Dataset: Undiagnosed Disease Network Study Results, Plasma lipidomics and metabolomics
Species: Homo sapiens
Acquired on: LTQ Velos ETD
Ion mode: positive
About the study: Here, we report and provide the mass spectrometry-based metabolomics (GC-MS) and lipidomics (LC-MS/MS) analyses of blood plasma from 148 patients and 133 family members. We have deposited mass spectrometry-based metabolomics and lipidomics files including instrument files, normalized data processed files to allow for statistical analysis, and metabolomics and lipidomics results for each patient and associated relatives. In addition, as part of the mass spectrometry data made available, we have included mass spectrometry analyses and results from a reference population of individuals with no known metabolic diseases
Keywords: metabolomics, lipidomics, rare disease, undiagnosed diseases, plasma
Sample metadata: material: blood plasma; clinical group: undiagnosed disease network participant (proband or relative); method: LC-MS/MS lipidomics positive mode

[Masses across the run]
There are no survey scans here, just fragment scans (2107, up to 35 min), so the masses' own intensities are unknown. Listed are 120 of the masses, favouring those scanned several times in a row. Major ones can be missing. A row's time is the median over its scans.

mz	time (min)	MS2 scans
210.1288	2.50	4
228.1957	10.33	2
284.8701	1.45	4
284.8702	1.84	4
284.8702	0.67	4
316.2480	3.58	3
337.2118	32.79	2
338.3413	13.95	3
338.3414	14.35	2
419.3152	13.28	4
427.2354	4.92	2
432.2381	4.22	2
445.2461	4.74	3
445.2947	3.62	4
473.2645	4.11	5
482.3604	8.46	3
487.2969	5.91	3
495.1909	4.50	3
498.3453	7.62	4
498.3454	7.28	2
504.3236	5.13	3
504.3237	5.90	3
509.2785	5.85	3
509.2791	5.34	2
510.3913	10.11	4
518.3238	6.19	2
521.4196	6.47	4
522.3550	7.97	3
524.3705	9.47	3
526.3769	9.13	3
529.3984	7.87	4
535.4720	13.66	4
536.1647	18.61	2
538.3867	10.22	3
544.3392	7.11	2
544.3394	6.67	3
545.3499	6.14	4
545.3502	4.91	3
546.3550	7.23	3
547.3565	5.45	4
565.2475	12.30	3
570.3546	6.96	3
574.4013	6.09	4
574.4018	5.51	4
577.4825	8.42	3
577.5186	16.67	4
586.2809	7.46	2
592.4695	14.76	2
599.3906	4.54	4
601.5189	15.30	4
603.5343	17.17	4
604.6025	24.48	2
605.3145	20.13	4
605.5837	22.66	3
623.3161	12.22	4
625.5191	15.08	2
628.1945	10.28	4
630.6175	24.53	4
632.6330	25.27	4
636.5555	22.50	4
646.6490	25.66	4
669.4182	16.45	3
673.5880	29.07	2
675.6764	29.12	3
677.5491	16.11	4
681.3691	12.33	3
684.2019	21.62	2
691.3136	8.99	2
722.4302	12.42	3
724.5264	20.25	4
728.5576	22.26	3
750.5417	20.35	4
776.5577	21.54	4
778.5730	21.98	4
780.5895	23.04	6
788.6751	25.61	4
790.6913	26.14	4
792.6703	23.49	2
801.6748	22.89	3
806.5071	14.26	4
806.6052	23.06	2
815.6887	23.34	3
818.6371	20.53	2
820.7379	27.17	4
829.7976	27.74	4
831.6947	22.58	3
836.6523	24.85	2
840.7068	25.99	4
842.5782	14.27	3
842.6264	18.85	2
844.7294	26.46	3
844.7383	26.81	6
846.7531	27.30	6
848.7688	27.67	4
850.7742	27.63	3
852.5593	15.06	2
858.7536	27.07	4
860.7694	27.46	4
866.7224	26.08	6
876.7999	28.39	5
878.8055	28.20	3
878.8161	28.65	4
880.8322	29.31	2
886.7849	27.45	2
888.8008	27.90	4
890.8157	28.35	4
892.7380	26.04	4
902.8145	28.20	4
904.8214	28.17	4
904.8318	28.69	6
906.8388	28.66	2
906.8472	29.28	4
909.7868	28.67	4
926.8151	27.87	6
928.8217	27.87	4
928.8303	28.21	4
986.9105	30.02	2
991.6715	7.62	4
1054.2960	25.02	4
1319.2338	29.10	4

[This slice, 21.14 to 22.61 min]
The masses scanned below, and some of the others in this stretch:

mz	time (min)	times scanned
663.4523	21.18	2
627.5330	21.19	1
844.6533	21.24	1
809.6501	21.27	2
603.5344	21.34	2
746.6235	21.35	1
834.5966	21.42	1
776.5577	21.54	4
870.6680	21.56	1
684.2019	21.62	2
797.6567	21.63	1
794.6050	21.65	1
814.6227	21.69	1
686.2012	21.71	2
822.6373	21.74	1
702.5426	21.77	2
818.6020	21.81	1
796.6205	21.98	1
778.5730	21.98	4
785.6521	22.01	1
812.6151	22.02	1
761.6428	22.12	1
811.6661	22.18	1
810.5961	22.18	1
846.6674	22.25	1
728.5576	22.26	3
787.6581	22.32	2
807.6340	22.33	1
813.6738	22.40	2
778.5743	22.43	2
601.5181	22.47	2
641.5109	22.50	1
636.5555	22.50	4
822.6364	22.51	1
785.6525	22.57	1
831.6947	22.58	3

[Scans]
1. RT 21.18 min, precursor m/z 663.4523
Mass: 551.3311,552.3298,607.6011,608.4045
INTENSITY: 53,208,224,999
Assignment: Ion formula C42H64O4P+; adduct and structure open. A better scan would help confirm this.

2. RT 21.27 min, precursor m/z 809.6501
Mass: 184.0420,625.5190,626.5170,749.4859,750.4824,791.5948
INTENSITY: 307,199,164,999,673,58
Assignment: Tentative composition C47H90N2O6P+. A better scan would help confirm this. Much of the strong signal is not assigned to this ion.

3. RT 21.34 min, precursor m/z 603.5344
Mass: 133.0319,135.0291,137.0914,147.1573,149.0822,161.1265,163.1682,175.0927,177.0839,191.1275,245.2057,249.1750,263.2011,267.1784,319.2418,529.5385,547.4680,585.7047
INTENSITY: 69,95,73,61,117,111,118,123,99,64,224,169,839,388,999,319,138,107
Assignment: Tentative composition C39H71O4+. (p = 0.66).
Peaks:
- m/z 191.1275 C9H19O4+
- m/z 263.2011 C17H27O2+
- m/z 319.2418 C24H31+

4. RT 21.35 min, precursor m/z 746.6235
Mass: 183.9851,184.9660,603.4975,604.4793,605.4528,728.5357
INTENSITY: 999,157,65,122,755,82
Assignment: Tentative composition C42H86N2O6P+. What was isolated is the M+1 isotope of that ion.

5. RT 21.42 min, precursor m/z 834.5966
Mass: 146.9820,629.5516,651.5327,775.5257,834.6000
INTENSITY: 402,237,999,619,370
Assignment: Tentative composition C46H86NNaO8P+. (p = 0.59). Likely class: Glycerophospholipids.
Peaks:
- m/z 146.9820 C2H5NaO4P+
- m/z 629.5516 C41H73O4+
- m/z 775.5257 C43H77NaO8P+ loss of C3H9N
- m/z 834.6000 precursor

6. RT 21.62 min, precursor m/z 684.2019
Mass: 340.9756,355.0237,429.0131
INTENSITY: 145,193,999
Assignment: Reads as siloxane background ion. A better scan would help confirm this. (p = 0.93)

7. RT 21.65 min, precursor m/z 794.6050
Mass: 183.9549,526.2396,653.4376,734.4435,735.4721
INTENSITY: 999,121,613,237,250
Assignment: Tentative composition C46H85NO7P+. A better scan would help confirm this.

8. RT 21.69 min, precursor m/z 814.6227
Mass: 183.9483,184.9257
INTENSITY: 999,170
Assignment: Tentative composition C46H87NO8P+. What was isolated is the M+2 isotope of that ion.

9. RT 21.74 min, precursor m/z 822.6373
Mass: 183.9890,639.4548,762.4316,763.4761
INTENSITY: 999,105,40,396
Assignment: Tentative composition C48H89NO7P+. A better scan would help confirm this.

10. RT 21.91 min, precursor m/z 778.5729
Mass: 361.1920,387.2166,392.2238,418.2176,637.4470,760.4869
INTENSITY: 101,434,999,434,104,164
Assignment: Tentative composition C45H81NO7P+.

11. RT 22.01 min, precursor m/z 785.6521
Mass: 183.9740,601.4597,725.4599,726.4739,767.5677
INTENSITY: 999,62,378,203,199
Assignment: Tentative composition C45H90N2O6P+. A better scan would help confirm this.

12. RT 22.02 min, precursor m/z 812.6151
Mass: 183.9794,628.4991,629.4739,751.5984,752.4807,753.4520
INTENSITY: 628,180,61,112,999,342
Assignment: Tentative composition C46H87NO8P+. A better scan would help confirm this. Much of the strong signal is not assigned to this ion.

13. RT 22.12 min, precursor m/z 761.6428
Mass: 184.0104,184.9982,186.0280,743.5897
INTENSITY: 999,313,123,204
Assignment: Tentative composition C43H88N2O6P+. What was isolated is the M+2 isotope of that ion.

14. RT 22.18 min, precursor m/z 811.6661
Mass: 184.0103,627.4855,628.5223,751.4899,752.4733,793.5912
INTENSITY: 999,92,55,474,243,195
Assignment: Tentative composition C47H92N2O6P+. Another ion of the same compound would help confirm this.

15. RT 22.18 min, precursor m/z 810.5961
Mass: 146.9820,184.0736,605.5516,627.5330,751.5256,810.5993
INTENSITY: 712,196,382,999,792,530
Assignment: Tentative composition C44H86NNaO8P+. A better scan would help confirm this. (p = 0.80).
Peaks:
- m/z 146.9820 C2H5NaO4P+
- m/z 605.5516 C39H73O4+
- m/z 751.5256 C41H77NaO8P+ loss of C3H9N
- m/z 810.5993 precursor

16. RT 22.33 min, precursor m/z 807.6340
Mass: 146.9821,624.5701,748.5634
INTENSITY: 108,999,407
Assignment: A weak lead: SM 40:2;O2, C45H89N2O6P, [M+Na]+. (p = 0.51).
Peaks:
- m/z 146.9821 C2H5NaO4P+
- m/z 748.5634 C42H80NNaO6P+ loss of C3H9N

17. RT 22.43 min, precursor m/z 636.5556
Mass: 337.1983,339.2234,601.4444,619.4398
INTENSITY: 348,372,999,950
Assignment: Tentative composition C39H74NO5+. A better scan would help confirm this. Much of the strong signal is not assigned to this ion.

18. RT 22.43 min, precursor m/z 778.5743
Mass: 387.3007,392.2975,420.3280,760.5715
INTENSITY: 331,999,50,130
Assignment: Ion formula C45H81NO7P+; adduct and structure open.

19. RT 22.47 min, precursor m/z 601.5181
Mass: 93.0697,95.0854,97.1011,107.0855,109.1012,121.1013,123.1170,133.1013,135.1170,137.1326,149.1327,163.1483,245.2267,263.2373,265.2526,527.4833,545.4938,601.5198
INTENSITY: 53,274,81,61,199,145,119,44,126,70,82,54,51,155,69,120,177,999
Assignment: Tentative composition C39H69O4+. (p = 0.85).
Peaks:
- m/z 93.0697 C7H9+
- m/z 95.0854 C7H11+
- m/z 97.1011 C7H13+
- m/z 107.0855 C8H11+
- m/z 109.1012 C8H13+
- m/z 121.1013 C9H13+
- m/z 123.1170 C9H15+
- m/z 133.1013 C10H13+
- m/z 135.1170 C10H15+
- m/z 137.1326 C10H17+
- m/z 149.1327 C11H17+
- m/z 163.1483 C12H19+
- m/z 245.2267 C18H29+
- m/z 263.2373 C18H31O+
- m/z 265.2526 C18H33O+
- m/z 527.4833 C36H63O2+ loss of C3H6O2
- m/z 545.4938 C36H65O3+ loss of C3H4O
- m/z 601.5198 precursor

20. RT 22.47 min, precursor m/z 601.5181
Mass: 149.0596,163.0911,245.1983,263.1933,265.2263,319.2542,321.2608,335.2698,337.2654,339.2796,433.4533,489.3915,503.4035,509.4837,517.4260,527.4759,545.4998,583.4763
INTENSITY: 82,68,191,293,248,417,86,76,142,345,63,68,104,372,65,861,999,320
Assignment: Tentative composition C39H69O4+. A better scan would help confirm this. Much of the strong signal is not assigned to this ion.

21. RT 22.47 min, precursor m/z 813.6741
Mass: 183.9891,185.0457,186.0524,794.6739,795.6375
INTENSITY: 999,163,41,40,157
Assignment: A weak lead: SM 42:3;O2, C47H91N2O6P, [M+H]+. What was isolated is the M+2 isotope of that ion. (p = 0.52)

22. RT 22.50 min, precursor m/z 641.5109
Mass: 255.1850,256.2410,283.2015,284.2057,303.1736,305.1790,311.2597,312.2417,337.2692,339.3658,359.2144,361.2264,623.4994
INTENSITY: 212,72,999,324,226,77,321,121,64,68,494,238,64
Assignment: Ion formula C39H70NaO5+; adduct and structure open. Another ion of the same compound would help confirm this.

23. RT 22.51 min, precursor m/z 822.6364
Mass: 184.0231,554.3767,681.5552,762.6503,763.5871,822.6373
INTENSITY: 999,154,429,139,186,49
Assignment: Tentative composition C48H89NO7P+. A better scan would help confirm this.

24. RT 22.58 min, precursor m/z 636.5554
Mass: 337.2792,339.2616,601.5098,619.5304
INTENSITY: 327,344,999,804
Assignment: Ion formula C39H74NO5+; adduct and structure open.

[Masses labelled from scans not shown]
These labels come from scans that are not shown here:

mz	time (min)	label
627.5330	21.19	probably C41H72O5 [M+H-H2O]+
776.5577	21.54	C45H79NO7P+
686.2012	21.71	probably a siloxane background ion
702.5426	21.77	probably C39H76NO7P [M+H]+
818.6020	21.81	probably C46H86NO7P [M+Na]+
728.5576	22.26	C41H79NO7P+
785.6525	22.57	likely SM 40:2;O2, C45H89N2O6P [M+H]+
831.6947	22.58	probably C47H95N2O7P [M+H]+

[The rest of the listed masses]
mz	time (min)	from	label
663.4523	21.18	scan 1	probably C42H64O4P+
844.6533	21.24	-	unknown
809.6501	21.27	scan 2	tentatively C47H90N2O6P+ (the spectrum may be mixed)
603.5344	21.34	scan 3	tentatively C39H71O4+
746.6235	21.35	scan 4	perhaps an isotope peak of C42H86N2O6P+
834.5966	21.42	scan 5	tentatively C46H86NNaO8P+
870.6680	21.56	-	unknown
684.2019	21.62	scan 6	probably a siloxane background ion
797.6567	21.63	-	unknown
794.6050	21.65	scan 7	tentatively C46H85NO7P+
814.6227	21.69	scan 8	perhaps an isotope peak of C46H87NO8P+
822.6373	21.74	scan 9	tentatively C48H89NO7P+
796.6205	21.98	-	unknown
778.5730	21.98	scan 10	tentatively C45H81NO7P+
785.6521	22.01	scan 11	tentatively C45H90N2O6P+
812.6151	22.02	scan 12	tentatively C46H87NO8P+ (the spectrum may be mixed)
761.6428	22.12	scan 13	perhaps an isotope peak of C43H88N2O6P+
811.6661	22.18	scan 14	tentatively C47H92N2O6P+
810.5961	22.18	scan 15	tentatively C44H86NNaO8P+
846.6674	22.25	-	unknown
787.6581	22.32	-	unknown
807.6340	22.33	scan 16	tentatively SM 40:2;O2, C45H89N2O6P [M+Na]+
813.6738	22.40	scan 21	perhaps an isotope peak of C47H92N2O6P+
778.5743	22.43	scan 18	probably C45H81NO7P+
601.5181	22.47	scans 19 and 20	tentatively C39H69O4+
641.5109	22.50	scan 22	probably C39H70NaO5+
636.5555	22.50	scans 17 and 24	tentatively C39H74NO5+ (the spectrum may be mixed)
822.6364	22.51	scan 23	tentatively C48H89NO7P+